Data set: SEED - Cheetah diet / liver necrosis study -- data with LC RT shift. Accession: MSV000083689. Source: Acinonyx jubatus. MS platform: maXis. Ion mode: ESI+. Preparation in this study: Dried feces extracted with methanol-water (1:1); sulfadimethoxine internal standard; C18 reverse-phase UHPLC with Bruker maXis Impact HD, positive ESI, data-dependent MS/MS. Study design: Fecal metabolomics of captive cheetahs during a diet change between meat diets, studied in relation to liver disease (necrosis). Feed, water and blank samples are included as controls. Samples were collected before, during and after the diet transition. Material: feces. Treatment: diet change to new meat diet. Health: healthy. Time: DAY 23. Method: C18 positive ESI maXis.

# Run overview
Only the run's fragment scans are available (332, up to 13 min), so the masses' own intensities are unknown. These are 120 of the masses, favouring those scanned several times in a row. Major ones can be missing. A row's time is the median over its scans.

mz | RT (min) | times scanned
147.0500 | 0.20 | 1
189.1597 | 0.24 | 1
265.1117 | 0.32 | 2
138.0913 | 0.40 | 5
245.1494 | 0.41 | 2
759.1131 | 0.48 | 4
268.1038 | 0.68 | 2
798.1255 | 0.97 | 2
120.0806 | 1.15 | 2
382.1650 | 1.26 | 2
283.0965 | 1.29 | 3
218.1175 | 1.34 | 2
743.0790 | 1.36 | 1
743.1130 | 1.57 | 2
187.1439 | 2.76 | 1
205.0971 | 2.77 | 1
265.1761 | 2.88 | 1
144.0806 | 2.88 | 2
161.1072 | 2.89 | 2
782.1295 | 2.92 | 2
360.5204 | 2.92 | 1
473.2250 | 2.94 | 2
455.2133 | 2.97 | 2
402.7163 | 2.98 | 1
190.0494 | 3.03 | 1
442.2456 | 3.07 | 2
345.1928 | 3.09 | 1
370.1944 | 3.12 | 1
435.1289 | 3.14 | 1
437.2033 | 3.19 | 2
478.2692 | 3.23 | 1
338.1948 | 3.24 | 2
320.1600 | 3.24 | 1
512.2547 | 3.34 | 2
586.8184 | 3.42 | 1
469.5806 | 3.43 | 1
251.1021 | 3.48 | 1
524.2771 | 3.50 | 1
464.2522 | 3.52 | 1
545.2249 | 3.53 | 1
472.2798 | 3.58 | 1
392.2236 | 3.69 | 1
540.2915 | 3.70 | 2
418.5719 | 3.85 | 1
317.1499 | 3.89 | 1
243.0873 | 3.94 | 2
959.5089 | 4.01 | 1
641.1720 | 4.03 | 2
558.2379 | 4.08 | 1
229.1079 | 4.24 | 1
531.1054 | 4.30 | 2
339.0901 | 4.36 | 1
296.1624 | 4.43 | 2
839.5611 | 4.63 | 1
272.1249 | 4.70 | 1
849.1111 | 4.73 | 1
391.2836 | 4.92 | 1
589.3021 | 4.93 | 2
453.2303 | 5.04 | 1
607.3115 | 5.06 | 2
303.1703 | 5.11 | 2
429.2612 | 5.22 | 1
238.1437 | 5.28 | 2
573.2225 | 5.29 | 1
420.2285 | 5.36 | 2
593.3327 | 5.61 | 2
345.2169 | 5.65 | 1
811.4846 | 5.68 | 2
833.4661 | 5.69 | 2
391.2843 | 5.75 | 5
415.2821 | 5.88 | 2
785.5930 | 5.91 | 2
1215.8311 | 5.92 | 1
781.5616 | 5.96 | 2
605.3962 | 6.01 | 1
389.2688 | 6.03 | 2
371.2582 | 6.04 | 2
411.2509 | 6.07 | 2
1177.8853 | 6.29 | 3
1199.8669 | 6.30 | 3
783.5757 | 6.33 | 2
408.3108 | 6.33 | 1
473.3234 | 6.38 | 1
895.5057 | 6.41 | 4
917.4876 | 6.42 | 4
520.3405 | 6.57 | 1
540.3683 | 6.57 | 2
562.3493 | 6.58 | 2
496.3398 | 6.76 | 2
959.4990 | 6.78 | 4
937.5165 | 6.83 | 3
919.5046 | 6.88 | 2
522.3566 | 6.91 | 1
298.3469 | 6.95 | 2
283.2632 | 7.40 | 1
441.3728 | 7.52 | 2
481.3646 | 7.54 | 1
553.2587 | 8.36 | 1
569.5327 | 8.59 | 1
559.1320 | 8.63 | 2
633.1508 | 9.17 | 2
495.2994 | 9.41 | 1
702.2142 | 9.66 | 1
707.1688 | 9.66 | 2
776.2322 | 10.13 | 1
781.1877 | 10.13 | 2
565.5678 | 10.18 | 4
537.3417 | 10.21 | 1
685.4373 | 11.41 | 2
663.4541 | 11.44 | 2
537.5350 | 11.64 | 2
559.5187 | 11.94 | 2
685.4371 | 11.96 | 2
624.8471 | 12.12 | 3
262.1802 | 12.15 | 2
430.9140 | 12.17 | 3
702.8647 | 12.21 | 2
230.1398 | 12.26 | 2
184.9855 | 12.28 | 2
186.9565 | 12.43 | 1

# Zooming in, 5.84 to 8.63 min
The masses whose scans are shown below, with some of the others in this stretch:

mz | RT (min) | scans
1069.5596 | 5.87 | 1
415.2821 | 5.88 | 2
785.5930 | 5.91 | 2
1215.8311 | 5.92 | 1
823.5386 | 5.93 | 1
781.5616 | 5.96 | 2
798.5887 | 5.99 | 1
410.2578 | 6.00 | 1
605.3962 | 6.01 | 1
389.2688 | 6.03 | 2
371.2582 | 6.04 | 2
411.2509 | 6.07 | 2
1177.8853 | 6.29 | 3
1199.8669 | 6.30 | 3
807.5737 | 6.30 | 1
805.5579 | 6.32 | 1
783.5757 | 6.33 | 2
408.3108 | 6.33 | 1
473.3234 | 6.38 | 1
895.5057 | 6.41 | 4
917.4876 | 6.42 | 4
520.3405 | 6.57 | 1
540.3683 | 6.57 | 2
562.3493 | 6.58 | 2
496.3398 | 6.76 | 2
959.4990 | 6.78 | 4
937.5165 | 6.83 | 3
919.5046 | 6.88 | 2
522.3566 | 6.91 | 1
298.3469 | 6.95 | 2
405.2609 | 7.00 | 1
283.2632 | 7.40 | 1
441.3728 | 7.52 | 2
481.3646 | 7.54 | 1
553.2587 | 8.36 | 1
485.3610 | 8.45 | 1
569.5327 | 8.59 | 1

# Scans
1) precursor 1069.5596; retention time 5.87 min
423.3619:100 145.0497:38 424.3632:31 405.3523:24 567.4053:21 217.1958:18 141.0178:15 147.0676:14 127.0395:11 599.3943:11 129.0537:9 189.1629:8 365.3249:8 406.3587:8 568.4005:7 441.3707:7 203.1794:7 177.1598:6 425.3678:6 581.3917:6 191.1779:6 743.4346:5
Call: [M+H]+ of C54H84O21; probably Soyasaponin bg, CC1=C(O)C(=O)CC(OC2CC(C)(C)CC3C4=CCC5C6(C)CCC(OC7OC(C(=O)O)C(O)C(O)C7OC7OC(CO)C(O)C(O)C7OC7OC(C)C(O)C(O)C7O)C(C)(CO)C6CCC5(C)C4(C)CCC23C)O1 or a near isomer. (p = 0.70).
Annotated peaks: 743.4346: C42H63O11+; 599.3943: C36H55O7+; 441.3707: C30H49O2+; 423.3619: C30H47O+; 405.3523: C30H45+; 217.1958: C16H25+; 203.1794: C15H23+; 189.1629: C14H21+; 145.0497: C6H9O4+; 141.0178: C6H5O4+; 129.0537: C6H9O3+; 127.0395: C6H7O3+

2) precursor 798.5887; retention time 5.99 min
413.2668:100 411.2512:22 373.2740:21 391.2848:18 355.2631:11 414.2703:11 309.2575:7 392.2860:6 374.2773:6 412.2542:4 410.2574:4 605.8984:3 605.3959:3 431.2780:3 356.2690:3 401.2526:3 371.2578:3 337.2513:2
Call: Ion formula probably C48H80NO8+. Another ion of the same compound would help confirm this. (p = 0.86).
Annotated peaks: 413.2668: C26H37O4+; 411.2512: C26H35O4+; 391.2848: C24H39O4+; 373.2740: C24H37O3+; 355.2631: C24H35O2+; 309.2575: C23H33+

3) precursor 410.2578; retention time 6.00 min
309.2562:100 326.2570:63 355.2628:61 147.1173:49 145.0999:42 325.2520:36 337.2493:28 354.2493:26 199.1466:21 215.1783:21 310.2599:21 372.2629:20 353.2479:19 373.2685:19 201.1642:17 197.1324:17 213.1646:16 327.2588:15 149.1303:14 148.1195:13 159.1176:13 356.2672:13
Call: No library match. Formula: undetermined. Low-mass fragments fit 147.1173 C11H15+.

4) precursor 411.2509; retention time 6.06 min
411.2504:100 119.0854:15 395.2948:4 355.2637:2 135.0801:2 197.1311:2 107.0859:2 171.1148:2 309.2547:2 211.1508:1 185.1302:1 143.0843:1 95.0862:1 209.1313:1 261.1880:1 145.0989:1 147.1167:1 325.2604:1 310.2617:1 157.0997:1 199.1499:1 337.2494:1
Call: Ion C24H36NaO4+, likely [M+Na]+ of C24H36O4; structure open. (p = 0.83). Likely class: Steroids and steroid derivatives.
Annotated peaks: 411.2504: precursor; 337.2494: C22H34NaO+; 209.1313: C16H17+; 147.1167: C11H15+; 135.0801: C9H11O+; 119.0854: C9H11+; 107.0859: C8H11+; 95.0862: C7H11+
Possible structures for C24H36O4 [M+Na]+ (probability): 3,12-Diketocholanic acid, CC(CCC(=O)O)C1CCC2C3CCC4CC(=O)CCC4(C)C3CC(=O)C12C, p=0.39; 7alpha-hydroxy-3-oxochol-4-en-24-oate, CC(CCC(=O)O)C1CCC2C3C(O)CC4=CC(=O)CCC4(C)C3CCC12C, p=0.16; 3,6-Diketocholanic acid, CC(CCC(=O)O)C1CCC2C3CC(=O)C4CC(=O)CCC4(C)C3CCC12C, p=0.08; CC(CCC(=O)O)C1CC(=O)C2=C3CCC4CC(O)CCC4(C)C3CCC21C, p=0.05; none of these, p=0.32

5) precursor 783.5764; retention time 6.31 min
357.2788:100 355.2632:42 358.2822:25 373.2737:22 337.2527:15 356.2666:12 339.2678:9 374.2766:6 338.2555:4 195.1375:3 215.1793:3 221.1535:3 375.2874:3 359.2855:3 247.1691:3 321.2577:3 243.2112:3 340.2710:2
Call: [M+H]+ of C48H78O8; a weak lead is CC(CCC(=O)O)C1CCC2C3C(O)CC4CC(OC(=O)CCC(C)C5CCC6C7C(O)CC8CC(O)CCC8(C)C7CC(O)C56C)CCC4(C)C3CCC12C or something close to it. (p = 0.52).
Annotated peaks: 373.2737: C24H37O3+; 357.2788: C24H37O2+; 355.2632: C24H35O2+; 339.2678: C24H35O+; 337.2527: C24H33O+
Possible structures for C48H78O8 [M+H]+ (probability): CC(CCC(=O)O)C1CCC2C3C(O)CC4CC(OC(=O)CCC(C)C5CCC6C7C(O)CC8CC(O)CCC8(C)C7CC(O)C56C)CCC4(C)C3CCC12C, p=0.38; CC(CCC(=O)OC1CCC2(C)C(C1)CC(O)C1C2CC(O)C2(C)C(C(C)CCC(=O)O)CCC12)C1CCC2C3CCC4CC(O)CCC4(C)C3CC(O)C12C, p=0.10; CC(CCC(=O)OC1CCC2(C)C(C1)CC(O)C1C2CC(O)C2(C)C(C(C)CCC(=O)O)CCC12)C1CCC2C3C(O)CC4CC(O)CCC4(C)C3CCC12C, p=0.07; none of these, p=0.45

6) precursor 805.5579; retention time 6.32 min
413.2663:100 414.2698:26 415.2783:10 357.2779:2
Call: Comes out with scan 5, and together they fit one molecule, C48H78O8, as [M+H]+ there and [M+Na]+ here. [M+Na]+ of C48H78O8; a weak lead is CC(CCC(=O)O)C1CCC2C3C(O)CC4CC(OC(=O)CCC(C)C5CCC6C7C(O)CC8CC(O)CCC8(C)C7CC(O)C56C)CCC4(C)C3CCC12C or something close to it. Another ion of the same compound would help confirm this. (p = 0.51)

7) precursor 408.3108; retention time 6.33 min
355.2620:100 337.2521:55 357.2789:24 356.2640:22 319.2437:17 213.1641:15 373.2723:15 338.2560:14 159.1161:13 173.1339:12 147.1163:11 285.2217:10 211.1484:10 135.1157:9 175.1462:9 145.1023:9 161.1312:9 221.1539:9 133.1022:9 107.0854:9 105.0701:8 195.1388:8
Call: [M+NH4]+ of C24H38O4; a weak lead is 7alpha-hydroxy-3-oxo-5beta-cholan-24-oate, CC(CCC(=O)O)C1CCC2C3C(O)CC4CC(=O)CCC4(C)C3CCC12C or something close to it. (p = 0.68).
Annotated peaks: 373.2723: C24H37O3+; 355.2620: C24H35O2+; 337.2521: C24H33O+; 221.1539: C14H21O2+; 213.1641: C16H21+; 211.1484: C16H19+; 159.1161: C12H15+; 147.1163: C11H15+; 135.1157: C10H15+; 107.0854: C8H11+; 105.0701: C8H9+
Possible structures for C24H38O4 [M+NH4]+ (probability): 7alpha-hydroxy-3-oxo-5beta-cholan-24-oate, CC(CCC(=O)O)C1CCC2C3C(O)CC4CC(=O)CCC4(C)C3CCC12C, p=0.41; 12alpha-hydroxy-3-oxo-5beta-cholan-24-oate, CC(CCC(=O)O)C1CCC2C3CCC4CC(=O)CCC4(C)C3CC(O)C12C, p=0.24; 3beta-Hydroxy-11-oxo-5beta-cholan-24-oic Acid, CC(CCC(=O)O)C1CCC2C3CCC4CC(O)CCC4(C)C3C(=O)CC12C, p=0.06; CC(CCC(=O)O)C1CCC2C3CC(=O)C4CC(O)CCC4(C)C3CCC12C, p=0.05; none of these, p=0.24

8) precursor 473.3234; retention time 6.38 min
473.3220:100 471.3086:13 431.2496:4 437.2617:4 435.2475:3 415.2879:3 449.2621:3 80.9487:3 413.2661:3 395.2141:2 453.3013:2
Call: Ion C27H46NaO5+, likely [M+Na]+ of C27H46O5; structure open.

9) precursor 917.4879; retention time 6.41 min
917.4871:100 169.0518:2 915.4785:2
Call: Ion formula probably C47H74NaO16+. This scan alone may not settle the call.

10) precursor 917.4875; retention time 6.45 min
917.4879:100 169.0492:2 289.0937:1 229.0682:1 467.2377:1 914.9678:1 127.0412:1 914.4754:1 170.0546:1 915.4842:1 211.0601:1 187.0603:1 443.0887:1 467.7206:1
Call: Ion formula probably C47H74NaO16+. This scan alone may not settle the call. (p = 0.74).
Annotated peaks: 229.0682: C8H14NaO6+; 211.0601: C10H11O5+; 187.0603: C8H11O5+; 169.0492: C8H9O4+

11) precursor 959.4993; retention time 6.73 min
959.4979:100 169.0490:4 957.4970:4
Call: Ion C49H76NaO17+, likely [M+Na]+ of C49H76O17; structure open. Another ion of the same compound would help confirm this. (p = 0.91).
Annotated peaks: 959.4979: precursor; 169.0490: C8H9O4+

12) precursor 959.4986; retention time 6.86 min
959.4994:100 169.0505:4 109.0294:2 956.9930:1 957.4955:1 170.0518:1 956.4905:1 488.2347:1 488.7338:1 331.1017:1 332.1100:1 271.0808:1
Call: Composition C49H76NaO17+; not identified further. Another ion of the same compound would help confirm this.

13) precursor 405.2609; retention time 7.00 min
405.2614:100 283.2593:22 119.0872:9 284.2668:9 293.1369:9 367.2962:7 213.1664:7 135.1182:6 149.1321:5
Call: Ion formula probably C22H38NaO5+. This scan alone may not settle the call.

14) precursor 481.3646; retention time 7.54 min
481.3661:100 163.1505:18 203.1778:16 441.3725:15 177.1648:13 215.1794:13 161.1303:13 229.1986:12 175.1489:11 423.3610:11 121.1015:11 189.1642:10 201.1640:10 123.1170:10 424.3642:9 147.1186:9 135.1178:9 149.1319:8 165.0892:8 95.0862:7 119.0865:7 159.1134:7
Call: Ion C30H50NaO3+, likely [M+Na]+ of C30H50O3; structure open. (p = 0.85).
Annotated peaks: 481.3661: precursor; 441.3725: C30H49O2+; 215.1794: C16H23+; 201.1640: C15H21+; 189.1642: C14H21+; 175.1489: C13H19+; 165.0892: C8H14NaO2+; 149.1319: C11H17+; 123.1170: C9H15+; 121.1015: C9H13+; 95.0862: C7H11+

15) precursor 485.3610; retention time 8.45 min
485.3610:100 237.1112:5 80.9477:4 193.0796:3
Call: Ion formula probably C29H50NaO4+. Another ion of the same compound would help confirm this.

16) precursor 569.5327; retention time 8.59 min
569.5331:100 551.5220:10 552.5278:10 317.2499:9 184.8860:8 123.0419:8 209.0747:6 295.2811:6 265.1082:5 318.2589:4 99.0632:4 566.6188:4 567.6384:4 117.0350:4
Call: Likely inorganic or metal-containing ion. This scan alone may not settle the call. (p = 0.78)

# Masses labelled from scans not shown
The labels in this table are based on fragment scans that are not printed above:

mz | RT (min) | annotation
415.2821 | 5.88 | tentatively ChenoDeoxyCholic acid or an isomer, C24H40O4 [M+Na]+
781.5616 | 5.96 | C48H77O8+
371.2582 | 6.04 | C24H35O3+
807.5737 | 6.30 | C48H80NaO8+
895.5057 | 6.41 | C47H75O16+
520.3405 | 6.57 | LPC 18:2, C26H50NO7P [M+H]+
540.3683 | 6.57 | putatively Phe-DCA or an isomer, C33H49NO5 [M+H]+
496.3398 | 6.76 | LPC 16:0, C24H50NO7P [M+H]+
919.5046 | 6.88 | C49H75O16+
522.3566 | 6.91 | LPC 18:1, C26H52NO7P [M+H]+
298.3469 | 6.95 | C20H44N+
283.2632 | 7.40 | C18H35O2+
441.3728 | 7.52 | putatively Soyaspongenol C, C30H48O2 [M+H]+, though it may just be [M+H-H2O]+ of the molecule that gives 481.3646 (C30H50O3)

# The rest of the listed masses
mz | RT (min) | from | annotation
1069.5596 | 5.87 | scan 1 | likely Soyasaponin bg or an isomer, C54H84O21 [M+H]+
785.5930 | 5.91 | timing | probably [2M+H]+ of the molecule that gives 415.2821 (tentatively ChenoDeoxyCholic acid or an isomer)
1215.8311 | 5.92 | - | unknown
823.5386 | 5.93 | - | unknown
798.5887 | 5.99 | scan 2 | tentatively C48H80NO8+
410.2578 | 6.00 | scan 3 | unknown
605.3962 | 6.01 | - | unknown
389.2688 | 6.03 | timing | probably [M+H]+ of the molecule that gives 411.2509 (C24H36O4)
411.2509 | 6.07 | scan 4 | probably C24H36O4 [M+Na]+
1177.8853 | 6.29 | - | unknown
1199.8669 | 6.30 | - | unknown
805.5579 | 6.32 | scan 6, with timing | probably [M+Na]+ of the molecule that gives 783.5757 (C48H78O8)
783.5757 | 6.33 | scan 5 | tentatively CC(CCC(=O)O)C1CCC2C3C(O)CC4CC(OC(=O)CCC(C)C5CCC6C7C(O)CC8CC(O)CCC8(C)C7CC(O)C56C)CCC4(C)C3CCC12C or an isomer, C48H78O8 [M+H]+
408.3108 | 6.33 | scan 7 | tentatively 7alpha-hydroxy-3-oxo-5beta-cholan-24-oate or an isomer, C24H38O4 [M+NH4]+
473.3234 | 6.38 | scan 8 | probably C27H46O5 [M+Na]+
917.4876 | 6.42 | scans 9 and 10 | tentatively C47H74NaO16+
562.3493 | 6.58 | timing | probably [M+Na]+ of the molecule that gives 540.3683 (putatively Phe-DCA or an isomer)
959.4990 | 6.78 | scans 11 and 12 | probably C49H76O17 [M+Na]+
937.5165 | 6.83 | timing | probably [M+H]+ of the molecule that gives 959.4990 (C49H76O17)
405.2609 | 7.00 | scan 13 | tentatively C22H38NaO5+
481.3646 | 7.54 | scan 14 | probably C30H50O3 [M+Na]+
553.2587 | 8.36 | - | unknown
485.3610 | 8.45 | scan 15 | tentatively C29H50NaO4+
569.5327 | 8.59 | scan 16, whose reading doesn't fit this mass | unknown

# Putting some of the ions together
- At 5.88 min, 2 masses probably come from one molecule, tentatively ChenoDeoxyCholic acid or an isomer (C24H40O4): 415.2821 [M+Na]+ and 785.5930 [2M+H]+.
- At 6.07 min, 2 masses probably come from one molecule, C24H36O4: 411.2509 [M+Na]+ and 389.2688 [M+H]+.
- At 6.33 min, 2 masses probably come from one molecule, tentatively CC(CCC(=O)O)C1CCC2C3C(O)CC4CC(OC(=O)CCC(C)C5CCC6C7C(O)CC8CC(O)CCC8(C)C7CC(O)C56C)CCC4(C)C3CCC12C or an isomer (C48H78O8): 783.5757 [M+H]+ and 805.5579 [M+Na]+.
- At 6.57 min, 2 masses probably come from one molecule, putatively Phe-DCA or an isomer (C33H49NO5): 540.3683 [M+H]+ and 562.3493 [M+Na]+.
- At 6.78 min, 2 masses probably come from one molecule, C49H76O17: 959.4990 [M+Na]+ and 937.5165 [M+H]+.